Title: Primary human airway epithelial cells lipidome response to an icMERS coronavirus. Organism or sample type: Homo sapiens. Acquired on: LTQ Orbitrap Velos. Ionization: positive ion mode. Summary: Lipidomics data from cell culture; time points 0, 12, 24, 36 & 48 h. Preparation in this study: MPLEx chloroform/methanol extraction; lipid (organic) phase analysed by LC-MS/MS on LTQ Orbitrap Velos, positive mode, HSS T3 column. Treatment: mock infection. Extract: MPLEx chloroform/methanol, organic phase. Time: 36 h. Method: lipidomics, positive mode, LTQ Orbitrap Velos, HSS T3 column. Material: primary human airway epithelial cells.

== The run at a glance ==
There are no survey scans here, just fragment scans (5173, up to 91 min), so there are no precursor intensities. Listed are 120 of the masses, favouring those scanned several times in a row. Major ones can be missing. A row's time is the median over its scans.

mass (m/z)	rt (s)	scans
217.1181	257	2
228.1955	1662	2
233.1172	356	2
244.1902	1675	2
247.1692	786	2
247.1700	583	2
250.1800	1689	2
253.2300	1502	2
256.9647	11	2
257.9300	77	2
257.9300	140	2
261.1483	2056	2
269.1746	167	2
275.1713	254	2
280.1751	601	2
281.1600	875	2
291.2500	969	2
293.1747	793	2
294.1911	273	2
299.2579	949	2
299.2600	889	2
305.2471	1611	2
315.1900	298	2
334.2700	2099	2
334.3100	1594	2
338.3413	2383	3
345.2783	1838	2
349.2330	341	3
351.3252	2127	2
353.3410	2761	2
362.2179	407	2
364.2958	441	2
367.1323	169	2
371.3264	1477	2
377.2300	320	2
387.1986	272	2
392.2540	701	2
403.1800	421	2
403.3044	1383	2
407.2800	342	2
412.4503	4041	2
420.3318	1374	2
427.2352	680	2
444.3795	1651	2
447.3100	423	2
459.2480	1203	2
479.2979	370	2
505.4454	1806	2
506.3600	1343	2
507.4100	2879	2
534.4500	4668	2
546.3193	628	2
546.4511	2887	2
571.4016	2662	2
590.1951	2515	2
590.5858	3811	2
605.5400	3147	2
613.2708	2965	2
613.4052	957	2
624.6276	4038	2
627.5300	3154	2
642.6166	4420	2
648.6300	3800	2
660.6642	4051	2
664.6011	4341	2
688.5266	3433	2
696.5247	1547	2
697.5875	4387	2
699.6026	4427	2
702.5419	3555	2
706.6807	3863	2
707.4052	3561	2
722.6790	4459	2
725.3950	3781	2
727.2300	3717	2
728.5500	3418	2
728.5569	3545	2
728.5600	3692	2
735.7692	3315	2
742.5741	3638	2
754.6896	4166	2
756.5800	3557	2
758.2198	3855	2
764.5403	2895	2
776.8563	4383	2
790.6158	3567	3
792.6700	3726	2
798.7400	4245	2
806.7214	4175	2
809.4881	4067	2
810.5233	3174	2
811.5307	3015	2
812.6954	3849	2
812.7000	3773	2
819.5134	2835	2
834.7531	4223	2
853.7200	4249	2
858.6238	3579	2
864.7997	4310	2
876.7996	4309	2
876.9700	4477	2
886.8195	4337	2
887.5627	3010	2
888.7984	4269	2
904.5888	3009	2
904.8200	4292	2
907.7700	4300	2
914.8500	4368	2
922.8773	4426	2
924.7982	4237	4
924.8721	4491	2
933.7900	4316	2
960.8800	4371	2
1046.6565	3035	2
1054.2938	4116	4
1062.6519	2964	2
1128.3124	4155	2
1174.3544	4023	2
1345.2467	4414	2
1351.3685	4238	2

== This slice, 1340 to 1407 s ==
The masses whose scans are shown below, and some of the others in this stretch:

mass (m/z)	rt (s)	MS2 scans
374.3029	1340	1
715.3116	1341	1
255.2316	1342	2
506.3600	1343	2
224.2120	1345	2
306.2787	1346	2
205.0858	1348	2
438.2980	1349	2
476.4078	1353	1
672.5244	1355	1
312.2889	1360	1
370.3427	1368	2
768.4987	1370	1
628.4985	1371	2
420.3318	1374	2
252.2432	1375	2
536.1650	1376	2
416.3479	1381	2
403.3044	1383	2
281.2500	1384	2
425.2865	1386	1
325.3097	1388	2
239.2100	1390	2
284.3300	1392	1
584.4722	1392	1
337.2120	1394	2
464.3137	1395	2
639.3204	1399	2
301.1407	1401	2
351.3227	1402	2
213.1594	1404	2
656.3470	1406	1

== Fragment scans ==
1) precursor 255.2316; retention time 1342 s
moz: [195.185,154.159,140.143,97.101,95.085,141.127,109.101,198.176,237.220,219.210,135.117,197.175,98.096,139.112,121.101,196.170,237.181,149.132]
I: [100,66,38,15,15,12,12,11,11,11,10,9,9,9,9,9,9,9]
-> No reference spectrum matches. No formula scored well. Precursor loses H2O to 237.220, 2 H2O to 219.210. Small ions: 141.127 C9H17O+, 139.112 C9H15O+, 109.101 C8H13+, 97.101 C7H13+, 95.085 C7H11+.

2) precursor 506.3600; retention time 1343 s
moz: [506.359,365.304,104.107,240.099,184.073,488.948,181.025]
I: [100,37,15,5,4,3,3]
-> Ion C26H53NO6P+, likely [M+H]+ of C26H52NO6P; structure open. Estimated probability 0.94. Likely class: Glycerophospholipids.
Peak formulas, by exact mass: m/z 506.359 C26H53NO6P+ precursor; m/z 365.304 C23H41O3+; m/z 240.099 C8H19NO5P+; m/z 184.073 C5H15NO4P+; m/z 181.025 C5H10O5P+; m/z 104.107 C5H14NO+

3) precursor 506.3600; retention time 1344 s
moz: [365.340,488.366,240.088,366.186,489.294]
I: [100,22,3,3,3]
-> Tentative composition C26H53NO6P+. Estimated probability 0.88. Likely class: Glycerophospholipids.
Peak formulas, by exact mass: m/z 365.340 C24H45O2+

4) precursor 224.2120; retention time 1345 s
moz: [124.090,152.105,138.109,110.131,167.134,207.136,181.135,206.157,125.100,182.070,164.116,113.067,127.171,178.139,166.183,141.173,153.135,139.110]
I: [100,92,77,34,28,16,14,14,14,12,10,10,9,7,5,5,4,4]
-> Tentative composition C13H26N3+. A better scan would help confirm this. Much of the strong signal is not assigned to this ion.

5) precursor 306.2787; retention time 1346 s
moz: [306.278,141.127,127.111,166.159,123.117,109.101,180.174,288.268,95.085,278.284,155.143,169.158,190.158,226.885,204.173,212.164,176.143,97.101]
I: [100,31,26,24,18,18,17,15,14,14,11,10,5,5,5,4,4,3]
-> The ion is C20H36NO+. Estimated probability 0.98.
Peak formulas, by exact mass: m/z 306.278 C20H36NO+ precursor; m/z 288.268 C20H34N+ loss of H2O; m/z 278.284 C19H36N+ loss of CO; m/z 204.173 C14H22N+; m/z 190.158 C13H20N+; m/z 180.174 C12H22N+; m/z 176.143 C12H18N+; m/z 169.158 C11H21O+; m/z 166.159 C11H20N+; m/z 155.143 C10H19O+; m/z 141.127 C9H17O+; m/z 127.111 C8H15O+; m/z 123.117 C9H15+; m/z 109.101 C8H13+; m/z 97.101 C7H13+; m/z 95.085 C7H11+

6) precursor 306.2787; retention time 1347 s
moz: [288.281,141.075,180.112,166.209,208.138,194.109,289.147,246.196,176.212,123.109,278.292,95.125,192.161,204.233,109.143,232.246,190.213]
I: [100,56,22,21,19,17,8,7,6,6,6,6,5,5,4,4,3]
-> Tentative composition C20H36NO+. Much of the strong signal is not assigned to this ion.

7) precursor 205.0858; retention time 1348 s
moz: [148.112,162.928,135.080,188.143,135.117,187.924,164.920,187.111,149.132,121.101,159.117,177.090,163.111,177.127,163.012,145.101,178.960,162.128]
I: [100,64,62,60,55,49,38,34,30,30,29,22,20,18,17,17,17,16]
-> Tentative composition C12H13O3+. The call may need more than this one scan.

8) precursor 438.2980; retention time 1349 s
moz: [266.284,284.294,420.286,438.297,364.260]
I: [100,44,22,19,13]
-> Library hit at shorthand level: LPE O-16:1 | C21H44NO6P | [M+H]+. Class: ether lysophosphatidylethanolamine.
Peak formulas, by exact mass: m/z 438.297 C21H45NO6P+ precursor; m/z 420.286 C21H43NO5P+ loss of H2O; m/z 364.260 C18H39NO4P+ loss of C3H6O2; m/z 284.294 C18H38NO+; m/z 266.284 C18H36N+

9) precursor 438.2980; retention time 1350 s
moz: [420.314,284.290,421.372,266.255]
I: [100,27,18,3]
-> The ion is C21H45NO6P+. A better scan would help confirm this. Much of the strong signal is not assigned to this ion.

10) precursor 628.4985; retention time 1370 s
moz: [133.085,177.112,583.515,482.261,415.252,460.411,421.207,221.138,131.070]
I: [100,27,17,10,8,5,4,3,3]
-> Ion C32H70NO10+, likely [M+NH4]+ of C32H66O10; structure open. Estimated probability 0.77. Likely class: Organooxygen compounds.
Peak formulas, by exact mass: m/z 415.252 C18H39O10+; m/z 177.112 C8H17O4+; m/z 133.085 C6H13O3+
Structure candidates for C32H66O10 [M+NH4]+, most likely first: CCCCCCCCCCCCCCOCCOCCOCCOCCOCCOCCOCCOCCOCCO 0.51; something else 0.49

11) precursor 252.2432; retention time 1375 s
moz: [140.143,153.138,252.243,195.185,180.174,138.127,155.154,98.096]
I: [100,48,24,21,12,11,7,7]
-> Ion C15H30N3+, likely [M+H]+ of C15H29N3; structure open. Estimated probability 0.98.
Peak formulas, by exact mass: m/z 252.243 C15H30N3+ precursor; m/z 195.185 C12H23N2+ loss of C3H7N; m/z 180.174 C12H22N+ loss of C3H8N2; m/z 155.154 C9H19N2+ loss of C6H11N; m/z 153.138 C9H17N2+ loss of C6H13N; m/z 140.143 C9H18N+; m/z 138.127 C9H16N+; m/z 98.096 C6H12N+

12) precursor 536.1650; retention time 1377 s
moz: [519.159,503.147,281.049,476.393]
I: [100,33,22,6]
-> Likely siloxane background ion. A better scan would help confirm this. Estimated probability 0.93.

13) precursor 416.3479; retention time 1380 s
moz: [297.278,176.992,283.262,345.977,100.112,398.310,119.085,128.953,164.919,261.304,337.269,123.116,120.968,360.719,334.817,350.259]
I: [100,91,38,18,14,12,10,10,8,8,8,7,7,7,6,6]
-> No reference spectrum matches. No formula scored well. Small ions: 123.116 C9H15+, 119.085 C9H11+, 100.112 C6H14N+.

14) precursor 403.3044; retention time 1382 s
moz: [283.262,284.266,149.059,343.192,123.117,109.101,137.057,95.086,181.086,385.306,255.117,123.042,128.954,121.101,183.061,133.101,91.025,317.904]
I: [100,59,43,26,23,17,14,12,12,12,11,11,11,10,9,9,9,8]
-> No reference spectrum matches. No formula scored well. Small ions: 133.101 C10H13+, 123.117 C9H15+, 121.101 C9H13+, 109.101 C8H13+, 95.086 C7H11+.

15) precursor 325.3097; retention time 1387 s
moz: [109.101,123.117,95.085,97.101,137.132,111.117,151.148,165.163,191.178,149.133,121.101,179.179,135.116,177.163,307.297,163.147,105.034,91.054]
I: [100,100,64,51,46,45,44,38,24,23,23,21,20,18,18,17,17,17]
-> Ion C21H41O2+, likely [M+H]+ of C21H40O2; structure open. Estimated probability 0.88.
Peak formulas, by exact mass: m/z 179.179 C13H23+; m/z 177.163 C13H21+; m/z 165.163 C12H21+; m/z 163.147 C12H19+; m/z 151.148 C11H19+; m/z 149.133 C11H17+; m/z 137.132 C10H17+; m/z 135.116 C10H15+; m/z 123.117 C9H15+; m/z 121.101 C9H13+; m/z 111.117 C8H15+; m/z 109.101 C8H13+; m/z 97.101 C7H13+; m/z 95.085 C7H11+; m/z 91.054 C7H7+

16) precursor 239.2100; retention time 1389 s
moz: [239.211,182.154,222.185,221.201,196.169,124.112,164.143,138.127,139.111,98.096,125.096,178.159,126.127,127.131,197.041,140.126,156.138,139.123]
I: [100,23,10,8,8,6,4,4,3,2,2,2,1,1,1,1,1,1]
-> The ion is C14H27N2O+. Estimated probability 0.95.
Peak formulas, by exact mass: m/z 239.211 C14H27N2O+ precursor; m/z 222.185 C14H24NO+ loss of NH3; m/z 221.201 C14H25N2+ loss of H2O; m/z 196.169 C12H22NO+ loss of C2H5N; m/z 182.154 C11H20NO+ loss of C3H7N; m/z 178.159 C12H20N+ loss of C2H7NO; m/z 164.143 C11H18N+ loss of C3H9NO; m/z 139.111 C9H15O+; m/z 138.127 C9H16N+; m/z 126.127 C8H16N+; m/z 125.096 C8H13O+; m/z 124.112 C8H14N+; m/z 98.096 C6H12N+

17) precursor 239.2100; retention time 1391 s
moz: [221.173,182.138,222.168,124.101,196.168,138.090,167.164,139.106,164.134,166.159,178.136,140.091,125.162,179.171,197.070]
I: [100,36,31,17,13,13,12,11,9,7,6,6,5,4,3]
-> The ion is C14H27N2O+. A better scan would help confirm this. Much of the strong signal is not assigned to this ion.

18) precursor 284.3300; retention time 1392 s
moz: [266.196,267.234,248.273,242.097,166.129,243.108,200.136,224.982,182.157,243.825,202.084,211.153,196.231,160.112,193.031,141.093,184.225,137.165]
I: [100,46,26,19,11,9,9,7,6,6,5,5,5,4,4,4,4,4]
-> Tentative composition C19H42N+. Much of the strong signal is not assigned to this ion.

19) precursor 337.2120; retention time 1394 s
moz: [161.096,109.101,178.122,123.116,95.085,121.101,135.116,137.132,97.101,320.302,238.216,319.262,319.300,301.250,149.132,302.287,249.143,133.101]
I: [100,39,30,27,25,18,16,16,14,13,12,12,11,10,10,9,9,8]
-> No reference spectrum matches. Ranked ion formulas (unconfirmed): C18H29N2O4+, score 0.23. Small ions: 149.132 C11H17+, 137.132 C10H17+, 135.116 C10H15+, 133.101 C10H13+, 123.116 C9H15+, 121.101 C9H13+, 109.101 C8H13+, 97.101 C7H13+, 95.085 C7H11+.

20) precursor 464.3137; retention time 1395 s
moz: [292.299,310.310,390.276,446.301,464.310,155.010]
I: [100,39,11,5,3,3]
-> LPE O-18:2, C23H46NO6P, [M+H]+ (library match). Compound class: ether lysophosphatidylethanolamine.
Peak formulas, by exact mass: m/z 464.310 C23H47NO6P+ precursor; m/z 446.301 C23H45NO5P+ loss of H2O; m/z 390.276 C20H41NO4P+ loss of C3H6O2; m/z 310.310 C20H40NO+; m/z 292.299 C20H38N+; m/z 155.010 C3H8O5P+

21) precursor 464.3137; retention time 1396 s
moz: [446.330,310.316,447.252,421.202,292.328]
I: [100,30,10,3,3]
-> The ion is C23H47NO6P+. A better scan would help confirm this. Much of the strong signal is not assigned to this ion.

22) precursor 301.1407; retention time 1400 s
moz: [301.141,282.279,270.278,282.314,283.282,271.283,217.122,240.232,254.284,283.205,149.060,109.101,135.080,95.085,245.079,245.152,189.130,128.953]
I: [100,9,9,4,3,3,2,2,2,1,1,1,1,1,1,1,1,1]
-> Tentative composition C16H22NaO4+. The call may need more than this one scan.

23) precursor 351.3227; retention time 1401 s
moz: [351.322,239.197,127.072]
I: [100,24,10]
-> Ion C19H39N6+, likely [M+H]+ of C19H38N6; structure open. Estimated probability 0.80.
Peak formulas, by exact mass: m/z 351.322 C19H39N6+ precursor; m/z 239.197 C11H23N6+
Structure candidates for C19H38N6 [M+H]+, most likely first: CC(C)(C)CC(C)(C)Nc1nc(N)nc(NC(C)(C)CC(C)(C)C)n1 (in silico) 0.18; something else 0.82

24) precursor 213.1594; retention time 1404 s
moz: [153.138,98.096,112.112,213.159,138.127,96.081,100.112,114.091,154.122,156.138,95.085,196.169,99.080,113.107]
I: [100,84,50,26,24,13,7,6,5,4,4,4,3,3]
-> Ion C11H21N2O2+, likely [M+H]+ of C11H20N2O2; structure open. Estimated probability 0.90.
Peak formulas, by exact mass: m/z 213.159 C11H21N2O2+ precursor; m/z 156.138 C9H18NO+ loss of C2H3NO; m/z 154.122 C9H16NO+ loss of C2H5NO; m/z 153.138 C9H17N2+ loss of C2H4O2; m/z 138.127 C9H16N+ loss of C2H5NO2; m/z 114.091 C6H12NO+ loss of C5H9NO; m/z 112.112 C7H14N+; m/z 100.112 C6H14N+; m/z 98.096 C6H12N+; m/z 96.081 C6H10N+; m/z 95.085 C7H11+

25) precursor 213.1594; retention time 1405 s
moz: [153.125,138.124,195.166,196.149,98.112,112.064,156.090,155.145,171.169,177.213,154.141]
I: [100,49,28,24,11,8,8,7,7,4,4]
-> The ion is C11H21N2O2+. A better scan would help confirm this. Much of the strong signal is not assigned to this ion.

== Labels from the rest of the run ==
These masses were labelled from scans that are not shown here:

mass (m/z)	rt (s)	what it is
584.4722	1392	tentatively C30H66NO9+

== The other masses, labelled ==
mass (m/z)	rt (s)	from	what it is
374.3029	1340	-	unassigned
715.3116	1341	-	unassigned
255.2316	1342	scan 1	unassigned
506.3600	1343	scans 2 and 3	probably C26H52NO6P [M+H]+
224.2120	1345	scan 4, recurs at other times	tentatively C13H26N3+ (the spectrum may be mixed) (perhaps background, or a peak's tail)
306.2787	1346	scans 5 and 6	C20H36NO+
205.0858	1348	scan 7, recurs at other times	tentatively C12H13O3+ (perhaps background, or a peak's tail)
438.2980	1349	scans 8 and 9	putatively LPE O-16:1, C21H44NO6P [M+H]+
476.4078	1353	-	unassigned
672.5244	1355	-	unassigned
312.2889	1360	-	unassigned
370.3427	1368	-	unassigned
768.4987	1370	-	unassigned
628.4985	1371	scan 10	probably C32H66O10 [M+NH4]+
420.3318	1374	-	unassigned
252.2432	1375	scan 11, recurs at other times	probably C15H29N3 [M+H]+ (perhaps background, or a peak's tail)
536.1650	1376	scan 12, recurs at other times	probably a siloxane background ion (perhaps background, or a peak's tail)
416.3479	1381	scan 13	unassigned
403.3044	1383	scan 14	unassigned
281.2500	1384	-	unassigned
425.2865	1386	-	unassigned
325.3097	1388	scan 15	probably C21H40O2 [M+H]+
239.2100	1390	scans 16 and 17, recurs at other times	C14H27N2O+ (perhaps background, or a peak's tail)
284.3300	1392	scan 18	tentatively C19H42N+ (the spectrum may be mixed)
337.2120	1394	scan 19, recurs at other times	unassigned (perhaps background, or a peak's tail)
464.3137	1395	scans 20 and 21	putatively LPE O-18:2, C23H46NO6P [M+H]+
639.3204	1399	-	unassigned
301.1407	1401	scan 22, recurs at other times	tentatively C16H22NaO4+ (perhaps background, or a peak's tail)
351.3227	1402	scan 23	probably C19H38N6 [M+H]+
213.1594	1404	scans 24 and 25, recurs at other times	probably C11H20N2O2 [M+H]+ (perhaps background, or a peak's tail)
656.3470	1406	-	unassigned